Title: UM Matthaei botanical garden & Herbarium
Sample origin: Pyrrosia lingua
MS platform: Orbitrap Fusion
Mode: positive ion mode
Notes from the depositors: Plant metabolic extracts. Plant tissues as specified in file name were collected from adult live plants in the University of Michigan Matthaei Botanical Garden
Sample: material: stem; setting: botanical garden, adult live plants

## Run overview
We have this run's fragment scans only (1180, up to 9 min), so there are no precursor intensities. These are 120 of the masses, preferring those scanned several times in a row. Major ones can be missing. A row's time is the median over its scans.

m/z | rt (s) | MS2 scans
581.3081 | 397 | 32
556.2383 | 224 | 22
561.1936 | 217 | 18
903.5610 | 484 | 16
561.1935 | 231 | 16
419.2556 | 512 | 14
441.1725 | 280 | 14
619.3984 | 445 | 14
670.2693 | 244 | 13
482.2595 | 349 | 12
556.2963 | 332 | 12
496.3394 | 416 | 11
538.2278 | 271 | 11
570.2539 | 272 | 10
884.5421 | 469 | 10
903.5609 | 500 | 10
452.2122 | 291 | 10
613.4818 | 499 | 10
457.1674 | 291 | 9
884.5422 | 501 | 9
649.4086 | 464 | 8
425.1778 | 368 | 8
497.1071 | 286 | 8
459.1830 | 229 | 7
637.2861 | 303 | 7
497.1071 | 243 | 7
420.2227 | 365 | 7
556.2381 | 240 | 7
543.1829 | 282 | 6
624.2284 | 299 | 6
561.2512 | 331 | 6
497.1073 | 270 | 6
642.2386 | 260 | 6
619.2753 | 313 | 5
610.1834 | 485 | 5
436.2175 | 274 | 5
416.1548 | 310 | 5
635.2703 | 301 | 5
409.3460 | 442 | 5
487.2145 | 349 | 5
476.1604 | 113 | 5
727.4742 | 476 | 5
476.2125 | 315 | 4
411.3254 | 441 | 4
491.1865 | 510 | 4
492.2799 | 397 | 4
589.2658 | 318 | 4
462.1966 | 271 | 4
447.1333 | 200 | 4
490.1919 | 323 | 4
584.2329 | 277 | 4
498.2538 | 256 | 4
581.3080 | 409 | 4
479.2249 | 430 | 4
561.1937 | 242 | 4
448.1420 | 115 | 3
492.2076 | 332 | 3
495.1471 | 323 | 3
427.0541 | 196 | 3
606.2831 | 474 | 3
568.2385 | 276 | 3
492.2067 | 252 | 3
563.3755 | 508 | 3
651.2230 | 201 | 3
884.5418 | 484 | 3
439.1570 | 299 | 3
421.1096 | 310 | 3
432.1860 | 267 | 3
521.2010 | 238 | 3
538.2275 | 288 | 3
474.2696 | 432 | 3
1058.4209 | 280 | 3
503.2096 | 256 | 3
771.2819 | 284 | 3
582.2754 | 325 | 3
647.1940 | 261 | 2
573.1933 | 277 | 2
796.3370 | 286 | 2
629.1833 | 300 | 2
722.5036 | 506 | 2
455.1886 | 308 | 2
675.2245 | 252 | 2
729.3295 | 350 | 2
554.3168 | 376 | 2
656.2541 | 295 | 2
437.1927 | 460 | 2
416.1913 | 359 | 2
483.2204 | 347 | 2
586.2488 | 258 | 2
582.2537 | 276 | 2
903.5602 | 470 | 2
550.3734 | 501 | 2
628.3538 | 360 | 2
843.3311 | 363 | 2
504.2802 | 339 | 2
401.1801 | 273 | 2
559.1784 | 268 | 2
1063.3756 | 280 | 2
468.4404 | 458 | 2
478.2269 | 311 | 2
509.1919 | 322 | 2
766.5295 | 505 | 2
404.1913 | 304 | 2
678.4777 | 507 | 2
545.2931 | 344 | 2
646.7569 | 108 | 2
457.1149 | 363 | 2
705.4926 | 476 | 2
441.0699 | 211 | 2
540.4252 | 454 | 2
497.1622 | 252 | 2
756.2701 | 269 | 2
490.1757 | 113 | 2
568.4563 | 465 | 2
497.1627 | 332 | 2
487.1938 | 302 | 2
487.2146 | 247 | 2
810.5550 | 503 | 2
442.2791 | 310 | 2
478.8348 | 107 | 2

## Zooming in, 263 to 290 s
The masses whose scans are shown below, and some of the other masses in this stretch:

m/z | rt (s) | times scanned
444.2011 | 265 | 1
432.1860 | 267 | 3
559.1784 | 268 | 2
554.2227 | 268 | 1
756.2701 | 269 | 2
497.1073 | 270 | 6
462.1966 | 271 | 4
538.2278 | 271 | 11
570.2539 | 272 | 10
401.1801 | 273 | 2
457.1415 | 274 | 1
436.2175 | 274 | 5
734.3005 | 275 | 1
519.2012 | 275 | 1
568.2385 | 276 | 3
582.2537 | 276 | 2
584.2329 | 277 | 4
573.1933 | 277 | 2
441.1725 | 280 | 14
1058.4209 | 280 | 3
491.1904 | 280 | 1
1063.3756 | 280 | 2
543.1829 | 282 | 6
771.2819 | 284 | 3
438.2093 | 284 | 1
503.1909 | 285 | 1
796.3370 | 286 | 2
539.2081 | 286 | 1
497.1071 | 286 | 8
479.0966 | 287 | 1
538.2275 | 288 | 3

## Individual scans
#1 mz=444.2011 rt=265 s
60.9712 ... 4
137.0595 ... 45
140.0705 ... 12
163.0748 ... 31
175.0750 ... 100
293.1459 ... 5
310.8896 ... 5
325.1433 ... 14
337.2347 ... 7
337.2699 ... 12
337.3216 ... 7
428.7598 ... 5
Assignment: Ranked ion formulas (unconfirmed): C24H30NO7+, score 0.78. Under C24H30NO7+: fragments: 325.1433 C20H21O4+, 175.0750 C11H11O2+, 163.0748 C10H11O2+, 137.0595 C8H9O2+.

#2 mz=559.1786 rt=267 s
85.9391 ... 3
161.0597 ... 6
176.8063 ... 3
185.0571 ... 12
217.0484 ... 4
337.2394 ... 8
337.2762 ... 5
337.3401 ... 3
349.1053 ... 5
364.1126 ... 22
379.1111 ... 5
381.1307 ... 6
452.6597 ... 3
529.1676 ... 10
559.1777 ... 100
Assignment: Ion C26H32NaO12+, likely [M+Na]+ of C26H32O12; structure open. (p = 0.93).
Candidates for C26H32O12 [M+Na]+, with the chance of each:
COc1cc(C(=O)C(CO)Oc2ccc(C=CCOC3OC(CO)C(O)C(O)C3O)cc2OC)ccc1O (in silico), p=17%
not listed, p=83%
Peaks:
161.0597 C10H9O2+
185.0571 C10H10NaO2+
217.0484 C10H10NaO4+
349.1053 C19H18NaO5+
364.1126 C16H21NaO8+•
381.1307 C20H22NaO6+ loss of C6H10O6
529.1676 C25H30NaO11+ loss of CH2O
559.1777 C26H32NaO12+ (precursor)

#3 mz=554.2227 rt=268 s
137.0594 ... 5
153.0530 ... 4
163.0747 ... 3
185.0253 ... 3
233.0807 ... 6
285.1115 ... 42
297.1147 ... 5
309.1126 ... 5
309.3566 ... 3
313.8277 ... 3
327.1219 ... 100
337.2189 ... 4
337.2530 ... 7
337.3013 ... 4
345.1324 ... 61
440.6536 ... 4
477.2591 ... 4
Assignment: Elutes with scan 2, and the two masses fit one molecule, C26H32O12, as [M+Na]+ there and [M+NH4]+ here. That would make the ion C26H36NO12+.
Peaks:
137.0594 C8H9O2+
233.0807 C13H13O4+
285.1115 C17H17O4+
327.1219 C19H19O5+
345.1324 C19H21O6+

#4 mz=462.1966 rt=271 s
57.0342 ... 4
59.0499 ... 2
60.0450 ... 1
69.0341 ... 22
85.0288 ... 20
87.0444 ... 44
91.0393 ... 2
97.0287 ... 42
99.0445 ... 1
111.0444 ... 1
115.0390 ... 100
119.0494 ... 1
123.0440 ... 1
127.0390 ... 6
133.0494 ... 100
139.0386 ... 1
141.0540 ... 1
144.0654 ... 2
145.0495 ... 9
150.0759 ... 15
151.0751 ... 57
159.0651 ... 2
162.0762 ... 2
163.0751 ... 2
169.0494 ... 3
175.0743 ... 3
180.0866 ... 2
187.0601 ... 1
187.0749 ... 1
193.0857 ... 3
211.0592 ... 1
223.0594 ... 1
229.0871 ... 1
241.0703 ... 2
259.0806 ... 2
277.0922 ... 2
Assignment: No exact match. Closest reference: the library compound, CC(C)=CCc1cc(OC2OC(COC3OCC(O)(CO)C3O)C(O)C(O)C2O)ccc1O ([M+NH4]+ 490.2283), shifted by -28.0313 (-C2H4). Formula C20H28O11, [M+NH4]+. Treat the relationship as a lead only.
Peaks:
57.0342 C3H5O+
59.0499 C3H7O+
69.0341 C4H5O+
85.0288 C4H5O2+
87.0444 C4H7O2+
97.0287 C5H5O2+
115.0390 C5H7O3+
123.0440 C7H7O2+
127.0390 C6H7O3+
133.0494 C5H9O4+
145.0495 C6H9O4+
150.0759 C5H12NO4+
151.0751 C9H11O2+
169.0494 C8H9O4+
180.0866 C6H14NO5+
193.0857 C11H13O3+
223.0594 C11H11O5+
229.0871 C14H13O3+
241.0703 C11H13O6+
259.0806 C11H15O7+
277.0922 C11H17O8+ loss of C9H15NO3

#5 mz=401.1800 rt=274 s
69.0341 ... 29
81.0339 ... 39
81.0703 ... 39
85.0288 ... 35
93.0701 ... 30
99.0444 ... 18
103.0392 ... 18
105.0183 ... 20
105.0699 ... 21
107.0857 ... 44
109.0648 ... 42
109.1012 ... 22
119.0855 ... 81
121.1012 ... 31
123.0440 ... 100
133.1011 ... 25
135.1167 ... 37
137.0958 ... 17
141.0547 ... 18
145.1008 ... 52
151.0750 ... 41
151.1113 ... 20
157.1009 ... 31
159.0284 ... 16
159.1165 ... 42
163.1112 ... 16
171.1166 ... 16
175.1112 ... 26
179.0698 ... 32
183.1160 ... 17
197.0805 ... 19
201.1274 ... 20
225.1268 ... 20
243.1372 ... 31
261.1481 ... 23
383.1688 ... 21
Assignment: Ion C19H29O9+, likely [M+H]+ of C19H28O9; structure open. (p = 0.85).
Peaks:
69.0341 C4H5O+
81.0339 C5H5O+
81.0703 C6H9+
85.0288 C4H5O2+
93.0701 C7H9+
99.0444 C5H7O2+
103.0392 C4H7O3+
105.0183 C3H5O4+
105.0699 C8H9+
107.0857 C8H11+
109.0648 C7H9O+
109.1012 C8H13+
119.0855 C9H11+
121.1012 C9H13+
123.0440 C7H7O2+
133.1011 C10H13+
135.1167 C10H15+
137.0958 C9H13O+
141.0547 C7H9O3+
145.1008 C11H13+
151.0750 C9H11O2+
151.1113 C10H15O+
157.1009 C12H13+
159.0284 C6H7O5+
159.1165 C12H15+
163.1112 C11H15O+
171.1166 C13H15+
175.1112 C12H15O+
179.0698 C10H11O3+
183.1160 C14H15+
197.0805 C10H13O4+
201.1274 C14H17O+
225.1268 C16H17O+
243.1372 C16H19O2+
261.1481 C16H21O3+ loss of C3H8O6
383.1688 C19H27O8+ loss of H2O

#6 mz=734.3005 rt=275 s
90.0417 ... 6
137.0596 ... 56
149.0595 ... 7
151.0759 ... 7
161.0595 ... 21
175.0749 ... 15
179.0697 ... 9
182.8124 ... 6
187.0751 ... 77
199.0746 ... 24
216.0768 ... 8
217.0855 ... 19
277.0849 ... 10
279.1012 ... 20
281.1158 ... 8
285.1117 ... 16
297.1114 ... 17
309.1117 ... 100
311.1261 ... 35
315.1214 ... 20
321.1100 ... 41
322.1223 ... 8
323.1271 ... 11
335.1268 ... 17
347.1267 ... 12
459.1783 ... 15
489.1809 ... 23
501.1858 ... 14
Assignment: Ion C36H48NO15+, likely [M+NH4]+ of C36H44O15; structure open. (p = 0.96).
Peaks:
137.0596 C8H9O2+
149.0595 C9H9O2+
151.0759 C9H11O2+
161.0595 C10H9O2+
175.0749 C11H11O2+
179.0697 C10H11O3+
187.0751 C12H11O2+
199.0746 C13H11O2+
217.0855 C13H13O3+
277.0849 C18H13O3+
279.1012 C18H15O3+
285.1117 C17H17O4+
297.1114 C18H17O4+
309.1117 C19H17O4+
315.1214 C18H19O5+
322.1223 C23H16NO+
323.1271 C20H19O4+
335.1268 C21H19O4+
347.1267 C22H19O4+
489.1809 C18H33O15+
501.1858 C22H31NO12+•

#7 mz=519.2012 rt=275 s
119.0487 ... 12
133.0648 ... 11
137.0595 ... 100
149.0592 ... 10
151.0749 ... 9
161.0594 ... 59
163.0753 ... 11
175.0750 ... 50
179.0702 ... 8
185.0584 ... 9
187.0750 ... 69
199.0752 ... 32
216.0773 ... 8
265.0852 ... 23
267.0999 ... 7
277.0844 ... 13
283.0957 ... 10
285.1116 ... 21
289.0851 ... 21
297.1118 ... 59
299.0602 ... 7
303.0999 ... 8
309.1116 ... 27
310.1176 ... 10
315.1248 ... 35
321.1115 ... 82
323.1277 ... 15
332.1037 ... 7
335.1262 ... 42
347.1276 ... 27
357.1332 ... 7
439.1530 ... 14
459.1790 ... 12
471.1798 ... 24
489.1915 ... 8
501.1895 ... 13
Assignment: Composition C30H31O8+; not identified further. (p = 0.97).
Peaks:
119.0487 C8H7O+
133.0648 C9H9O+
137.0595 C8H9O2+
149.0592 C9H9O2+
151.0749 C9H11O2+
161.0594 C10H9O2+
163.0753 C10H11O2+
175.0750 C11H11O2+
179.0702 C10H11O3+
187.0750 C12H11O2+
199.0752 C13H11O2+
265.0852 C17H13O3+
283.0957 C17H15O4+
285.1116 C17H17O4+
289.0851 C19H13O3+
297.1118 C18H17O4+
309.1116 C19H17O4+
321.1115 C20H17O4+ loss of C10H14O4
323.1277 C20H19O4+ loss of C10H12O4
347.1276 C22H19O4+ loss of C8H12O4
357.1332 C20H21O6+ loss of C10H10O2
439.1530 C28H23O5+
459.1790 C28H27O6+ loss of C2H4O2
471.1798 C29H27O6+ loss of CH4O2
489.1915 C29H29O7+ loss of CH2O
501.1895 C30H29O7+ loss of H2O

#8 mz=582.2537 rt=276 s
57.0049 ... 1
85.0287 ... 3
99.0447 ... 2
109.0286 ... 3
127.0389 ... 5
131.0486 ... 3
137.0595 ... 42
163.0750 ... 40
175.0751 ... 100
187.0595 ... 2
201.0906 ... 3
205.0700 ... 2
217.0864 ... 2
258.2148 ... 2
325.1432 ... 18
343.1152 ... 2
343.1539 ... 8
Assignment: Ion C28H40NO12+, likely [M+NH4]+ of C28H36O12; structure open. (p = 0.99).
Peaks:
127.0389 C6H7O3+
137.0595 C8H9O2+
163.0750 C10H11O2+
175.0751 C11H11O2+
325.1432 C20H21O4+
343.1539 C20H23O5+

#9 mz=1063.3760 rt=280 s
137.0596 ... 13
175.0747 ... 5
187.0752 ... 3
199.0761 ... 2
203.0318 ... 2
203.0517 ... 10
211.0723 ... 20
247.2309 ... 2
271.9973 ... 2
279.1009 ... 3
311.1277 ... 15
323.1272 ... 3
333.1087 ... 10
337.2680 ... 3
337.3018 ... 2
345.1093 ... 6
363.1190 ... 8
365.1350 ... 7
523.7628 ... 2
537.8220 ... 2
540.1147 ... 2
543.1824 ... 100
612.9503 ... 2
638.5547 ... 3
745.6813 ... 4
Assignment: Composition C52H64NaO22+; not identified further. Some main peaks are unassigned, so the spectrum may be mixed.

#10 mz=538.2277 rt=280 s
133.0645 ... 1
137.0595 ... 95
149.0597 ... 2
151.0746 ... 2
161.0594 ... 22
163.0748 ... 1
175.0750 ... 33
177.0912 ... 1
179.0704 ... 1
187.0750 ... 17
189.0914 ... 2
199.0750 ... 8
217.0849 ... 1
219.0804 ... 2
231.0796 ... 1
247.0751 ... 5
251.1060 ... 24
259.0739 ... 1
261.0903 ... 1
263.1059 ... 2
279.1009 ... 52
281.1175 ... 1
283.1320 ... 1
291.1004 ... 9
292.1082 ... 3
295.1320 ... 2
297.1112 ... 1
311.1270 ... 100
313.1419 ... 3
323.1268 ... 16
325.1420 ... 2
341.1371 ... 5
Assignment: Level 3: C26H32O11 | [M+NH4]+ | Dehydrodiconiferyl alcohol 4-O-beta-D-glucopyranoside or isomer | COc1cc(C2Oc3c(OC)cc(C=CCO)cc3C2CO)ccc1OC1OC(CO)C(O)C(O)C1O.
Peaks:
133.0645 C9H9O+
137.0595 C8H9O2+
149.0597 C9H9O2+
161.0594 C10H9O2+
175.0750 C11H11O2+
177.0912 C11H13O2+
187.0750 C12H11O2+
199.0750 C13H11O2+
219.0804 C16H11O+
231.0796 C17H11O+
247.0751 C17H11O2+
251.1060 C17H15O2+
261.0903 C18H13O2+
279.1009 C18H15O3+
291.1004 C19H15O3+
311.1270 C19H19O4+
341.1371 C20H21O5+ loss of C6H15NO6

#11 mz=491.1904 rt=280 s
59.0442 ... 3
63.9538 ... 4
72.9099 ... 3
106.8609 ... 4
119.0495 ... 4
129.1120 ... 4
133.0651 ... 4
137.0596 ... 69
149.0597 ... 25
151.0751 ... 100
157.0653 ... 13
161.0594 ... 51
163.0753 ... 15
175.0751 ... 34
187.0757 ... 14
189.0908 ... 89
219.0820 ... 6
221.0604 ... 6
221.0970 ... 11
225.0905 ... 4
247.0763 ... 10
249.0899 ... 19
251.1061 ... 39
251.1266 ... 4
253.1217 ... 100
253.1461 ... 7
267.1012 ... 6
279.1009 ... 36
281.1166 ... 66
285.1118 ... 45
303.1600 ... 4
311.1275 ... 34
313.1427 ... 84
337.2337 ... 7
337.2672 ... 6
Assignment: Best ion formula, uncertain: C25H31O10+. (p = 0.78).
Peaks:
133.0651 C9H9O+
137.0596 C8H9O2+
149.0597 C9H9O2+
151.0751 C9H11O2+
157.0653 C11H9O+
161.0594 C10H9O2+
163.0753 C10H11O2+
175.0751 C11H11O2+
187.0757 C12H11O2+
189.0908 C12H13O2+
221.0604 C15H9O2+
221.0970 C16H13O+
225.0905 C15H13O2+
247.0763 C17H11O2+
251.1061 C17H15O2+
253.1217 C17H17O2+
267.1012 C17H15O3+
279.1009 C18H15O3+
281.1166 C18H17O3+
285.1118 C17H17O4+
303.1600 C18H23O4+ loss of C7H8O6
311.1275 C19H19O4+ loss of C6H12O6
313.1427 C19H21O4+ loss of C6H10O6

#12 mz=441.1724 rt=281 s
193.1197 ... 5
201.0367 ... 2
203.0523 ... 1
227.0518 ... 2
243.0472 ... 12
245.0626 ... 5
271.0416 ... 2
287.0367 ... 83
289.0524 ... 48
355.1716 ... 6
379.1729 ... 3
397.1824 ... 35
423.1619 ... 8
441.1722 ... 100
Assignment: Ion C19H30NaO10+, likely [M+Na]+ of C19H30O10; structure open. (p = 0.99).
Peaks:
193.1197 C10H18NaO2+
243.0472 C8H12NaO7+ loss of C11H18O3
245.0626 C8H14NaO7+ loss of C11H16O3
287.0367 C9H12NaO9+ loss of C10H18O
289.0524 C9H14NaO9+ loss of C10H16O
355.1716 C16H28NaO7+ loss of C3H2O3
397.1824 C18H30NaO8+ loss of CO2
423.1619 C19H28NaO9+ loss of H2O
441.1722 C19H30NaO10+ (precursor)

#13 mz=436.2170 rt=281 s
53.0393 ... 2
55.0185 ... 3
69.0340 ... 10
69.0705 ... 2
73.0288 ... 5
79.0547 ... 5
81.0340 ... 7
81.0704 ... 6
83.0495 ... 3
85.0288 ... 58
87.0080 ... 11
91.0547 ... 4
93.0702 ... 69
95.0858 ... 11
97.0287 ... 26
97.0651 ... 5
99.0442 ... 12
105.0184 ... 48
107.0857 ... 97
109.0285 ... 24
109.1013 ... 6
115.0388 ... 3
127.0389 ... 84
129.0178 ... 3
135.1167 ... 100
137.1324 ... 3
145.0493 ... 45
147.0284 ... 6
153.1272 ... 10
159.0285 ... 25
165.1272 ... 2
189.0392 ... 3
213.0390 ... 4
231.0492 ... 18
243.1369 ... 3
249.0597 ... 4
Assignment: Ion C19H34NO10+, likely [M+NH4]+ of C19H30O10; structure open. (p = 0.99).
Candidates for C19H30O10 [M+NH4]+, with the chance of each:
CC(C)C1=CC(OC2OC(COC(=O)CC(=O)O)C(O)C(O)C2O)C(C)(O)CC1, p=11%
CC(C)C1=C(OC2OC(COC(=O)CC(=O)O)C(O)C(O)C2O)CC(C)(O)CC1, p=4%
not listed, p=85%
Peaks:
69.0340 C4H5O+
73.0288 C3H5O2+
79.0547 C6H7+
81.0340 C5H5O+
81.0704 C6H9+
85.0288 C4H5O2+
87.0080 C3H3O3+
93.0702 C7H9+
95.0858 C7H11+
97.0287 C5H5O2+
97.0651 C6H9O+
99.0442 C5H7O2+
105.0184 C3H5O4+
107.0857 C8H11+
109.0285 C6H5O2+
109.1013 C8H13+
127.0389 C6H7O3+
135.1167 C10H15+
145.0493 C6H9O4+
147.0284 C5H7O5+
153.1272 C10H17O+
159.0285 C6H7O5+
231.0492 C9H11O7+
249.0597 C9H13O8+ loss of C10H21NO2

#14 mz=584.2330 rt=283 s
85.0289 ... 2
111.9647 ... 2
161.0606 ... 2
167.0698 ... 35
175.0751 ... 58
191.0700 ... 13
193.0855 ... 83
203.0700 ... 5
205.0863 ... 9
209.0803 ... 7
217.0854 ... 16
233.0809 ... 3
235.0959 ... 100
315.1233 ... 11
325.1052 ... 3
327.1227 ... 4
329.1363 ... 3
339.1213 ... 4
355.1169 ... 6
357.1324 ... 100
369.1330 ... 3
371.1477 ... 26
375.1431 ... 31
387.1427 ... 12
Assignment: Ion C27H38NO13+, likely [M+NH4]+ of C27H34O13; structure open. (p = 0.99).
Peaks:
167.0698 C9H11O3+
175.0751 C11H11O2+
191.0700 C11H11O3+
193.0855 C11H13O3+
203.0700 C12H11O3+
205.0863 C12H13O3+
209.0803 C11H13O4+
217.0854 C13H13O3+
235.0959 C13H15O4+
315.1233 C18H19O5+
327.1227 C19H19O5+
357.1324 C20H21O6+
371.1477 C21H23O6+
375.1431 C20H23O7+
387.1427 C21H23O7+ loss of C6H15NO6

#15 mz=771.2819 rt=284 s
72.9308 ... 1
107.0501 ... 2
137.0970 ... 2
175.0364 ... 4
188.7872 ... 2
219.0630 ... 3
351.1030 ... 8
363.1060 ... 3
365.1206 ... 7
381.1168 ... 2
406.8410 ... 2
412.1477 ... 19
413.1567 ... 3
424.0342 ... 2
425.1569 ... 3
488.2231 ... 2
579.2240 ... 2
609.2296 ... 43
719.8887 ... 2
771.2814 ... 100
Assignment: Ion C37H48NaO16+, likely [M+Na]+ of C37H48O16; structure open. (p = 0.98).
Candidates for C37H48O16 [M+Na]+, with the chance of each:
COc1cc(C(O)C(CO)Oc2c(OC)cc(C3Oc4c(OC)cc(CCCO)cc4C3CO)cc2OC)ccc1OC1OC(CO)C(O)C(O)C1O (in silico), p=13%
COc1cc(CC2COC(c3cc(OC)c(OC(CO)C(O)c4ccc(OC5OC(CO)C(O)C(O)C5O)c(OC)c4)c(OC)c3)C2CO)ccc1O (in silico), p=7%
not listed, p=80%
Peaks:
175.0364 C8H8NaO3+
219.0630 C10H12NaO4+
351.1030 C24H15O3+
365.1206 C16H22NaO8+
413.1567 C21H26NaO7+
425.1569 C22H26NaO7+
609.2296 C31H38NaO11+ loss of C6H10O5
771.2814 C37H48NaO16+ (precursor)

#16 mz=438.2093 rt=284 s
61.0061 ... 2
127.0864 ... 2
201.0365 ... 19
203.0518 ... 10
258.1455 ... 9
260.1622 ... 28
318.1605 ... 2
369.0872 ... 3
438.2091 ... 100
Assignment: Best ion formula, uncertain: C20H33NNaO8+. (p = 0.51).
Peaks:
201.0365 C6H10NaO6+
203.0518 C6H12NaO6+
258.1455 C14H21NNaO2+ loss of C6H12O6
260.1622 C14H23NNaO2+ loss of C6H10O6
438.2091 C20H33NNaO8+ (precursor)

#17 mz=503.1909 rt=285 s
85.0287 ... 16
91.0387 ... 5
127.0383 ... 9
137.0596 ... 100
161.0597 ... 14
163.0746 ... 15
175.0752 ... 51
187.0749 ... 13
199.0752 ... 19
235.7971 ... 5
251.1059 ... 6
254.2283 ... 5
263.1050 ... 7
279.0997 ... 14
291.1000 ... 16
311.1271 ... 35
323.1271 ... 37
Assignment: Composition C26H31O10+; not identified further. (p = 1.00).
Peaks:
85.0287 C4H5O2+
91.0387 C3H7O3+
127.0383 C6H7O3+
137.0596 C8H9O2+
161.0597 C10H9O2+
163.0746 C10H11O2+
175.0752 C11H11O2+
187.0749 C12H11O2+
199.0752 C13H11O2+
251.1059 C17H15O2+
311.1271 C19H19O4+ loss of C7H12O6
323.1271 C20H19O4+ loss of C6H12O6

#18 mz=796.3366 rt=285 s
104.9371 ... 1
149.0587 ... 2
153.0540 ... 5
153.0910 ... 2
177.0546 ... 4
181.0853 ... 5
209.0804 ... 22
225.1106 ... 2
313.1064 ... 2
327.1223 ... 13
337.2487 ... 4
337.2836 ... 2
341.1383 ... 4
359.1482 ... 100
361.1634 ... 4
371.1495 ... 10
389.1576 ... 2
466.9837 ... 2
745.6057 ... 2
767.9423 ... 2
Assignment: Ion C38H54NO17+, likely [M+NH4]+ of C38H50O17; structure open. (p = 0.95).
Peaks:
153.0540 C8H9O3+
181.0853 C10H13O3+
209.0804 C11H13O4+
327.1223 C19H19O5+
359.1482 C20H23O6+
371.1495 C21H23O6+

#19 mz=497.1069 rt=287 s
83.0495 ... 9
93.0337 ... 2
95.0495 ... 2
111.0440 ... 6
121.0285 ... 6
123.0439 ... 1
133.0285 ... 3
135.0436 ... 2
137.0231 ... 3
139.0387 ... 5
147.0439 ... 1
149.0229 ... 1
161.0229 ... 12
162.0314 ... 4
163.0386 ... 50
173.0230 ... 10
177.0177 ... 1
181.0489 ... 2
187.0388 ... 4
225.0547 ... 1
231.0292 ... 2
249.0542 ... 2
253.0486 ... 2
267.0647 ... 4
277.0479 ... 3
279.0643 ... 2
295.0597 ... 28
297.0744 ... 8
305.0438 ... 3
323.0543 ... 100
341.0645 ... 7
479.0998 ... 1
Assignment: Composition C25H21O11+; not identified further. (p = 0.96).
Peaks:
83.0495 C5H7O+
111.0440 C6H7O2+
121.0285 C7H5O2+
139.0387 C7H7O3+
161.0229 C9H5O3+
163.0386 C9H7O3+
295.0597 C17H11O5+
323.0543 C18H11O6+ loss of C7H10O5
341.0645 C18H13O7+ loss of C7H8O4

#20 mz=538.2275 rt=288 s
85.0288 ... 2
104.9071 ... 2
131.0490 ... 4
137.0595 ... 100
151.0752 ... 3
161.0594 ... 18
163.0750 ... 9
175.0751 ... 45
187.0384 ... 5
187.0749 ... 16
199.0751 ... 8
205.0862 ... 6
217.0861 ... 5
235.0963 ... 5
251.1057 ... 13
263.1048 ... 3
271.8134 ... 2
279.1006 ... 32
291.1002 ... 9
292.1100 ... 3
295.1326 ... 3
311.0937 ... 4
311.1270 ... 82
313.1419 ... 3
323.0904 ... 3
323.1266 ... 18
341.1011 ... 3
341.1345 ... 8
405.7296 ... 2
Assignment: [M+NH4]+ of C26H32O11; a weak lead is COc1cc(C2Oc3c(OC)cc(C=CCO)cc3C2COC2OC(CO)C(O)C(O)C2O)ccc1O or something close to it. (p = 0.51).
Peaks:
131.0490 C9H7O+
137.0595 C8H9O2+
161.0594 C10H9O2+
163.0750 C10H11O2+
175.0751 C11H11O2+
187.0384 C11H7O3+
187.0749 C12H11O2+
199.0751 C13H11O2+
205.0862 C12H13O3+
217.0861 C13H13O3+
235.0963 C13H15O4+
251.1057 C17H15O2+
279.1006 C18H15O3+
311.1270 C19H19O4+

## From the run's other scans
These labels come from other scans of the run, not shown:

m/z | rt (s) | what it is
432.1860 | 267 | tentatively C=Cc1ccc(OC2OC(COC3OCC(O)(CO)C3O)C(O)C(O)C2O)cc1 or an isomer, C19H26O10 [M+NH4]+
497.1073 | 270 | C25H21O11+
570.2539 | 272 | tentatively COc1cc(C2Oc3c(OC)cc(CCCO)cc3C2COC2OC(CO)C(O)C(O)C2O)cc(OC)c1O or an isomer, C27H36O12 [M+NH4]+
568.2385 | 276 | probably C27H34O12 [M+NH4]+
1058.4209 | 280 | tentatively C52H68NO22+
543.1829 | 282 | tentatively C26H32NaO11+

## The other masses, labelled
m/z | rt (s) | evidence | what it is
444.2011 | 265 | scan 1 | unlabelled
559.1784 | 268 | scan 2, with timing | probably [M+Na]+ of the molecule that gives 554.2227 (C26H32O12)
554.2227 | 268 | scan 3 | probably C26H32O12 [M+NH4]+
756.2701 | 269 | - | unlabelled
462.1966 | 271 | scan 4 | probably C20H28O11 [M+NH4]+
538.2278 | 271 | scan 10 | tentatively Dehydrodiconiferyl alcohol 4-O-beta-D-glucopyranoside or an isomer, C26H32O11 [M+NH4]+
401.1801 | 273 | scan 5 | probably C19H28O9 [M+H]+
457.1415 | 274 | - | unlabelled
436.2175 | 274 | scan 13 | probably C19H30O10 [M+NH4]+
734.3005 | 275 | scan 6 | probably C36H44O15 [M+NH4]+
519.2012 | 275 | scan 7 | C30H31O8+
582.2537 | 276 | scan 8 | probably C28H36O12 [M+NH4]+
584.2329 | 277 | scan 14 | probably C27H34O13 [M+NH4]+
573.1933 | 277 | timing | probably [M+Na]+ of the molecule that gives 568.2385 (C27H34O12)
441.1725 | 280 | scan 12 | probably C19H30O10 [M+Na]+
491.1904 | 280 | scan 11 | tentatively C25H31O10+
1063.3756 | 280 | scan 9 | probably C52H64NaO22+ (the spectrum may be mixed)
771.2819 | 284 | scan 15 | probably C37H48O16 [M+Na]+
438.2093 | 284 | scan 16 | tentatively C20H33NNaO8+
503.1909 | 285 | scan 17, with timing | probably [M+H-H2O]+ of the molecule that gives 538.2275 (C26H32O11)
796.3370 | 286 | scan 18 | probably C38H50O17 [M+NH4]+
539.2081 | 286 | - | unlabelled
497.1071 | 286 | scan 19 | C25H21O11+
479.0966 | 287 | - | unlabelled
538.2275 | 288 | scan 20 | tentatively COc1cc(C2Oc3c(OC)cc(C=CCO)cc3C2COC2OC(CO)C(O)C(O)C2O)ccc1O or an isomer, C26H32O11 [M+NH4]+

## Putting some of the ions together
- At 268 s, 2 masses probably come from one molecule, C26H32O12: 554.2227 [M+NH4]+ and 559.1784 [M+Na]+.
- At 276 s, 2 masses probably come from one molecule, C27H34O12: 568.2385 [M+NH4]+ and 573.1933 [M+Na]+.
- At 288 s, 2 masses probably come from one molecule, tentatively COc1cc(C2Oc3c(OC)cc(C=CCO)cc3C2COC2OC(CO)C(O)C(O)C2O)ccc1O or an isomer (C26H32O11): 538.2275 [M+NH4]+ and 503.1909 [M+H-H2O]+.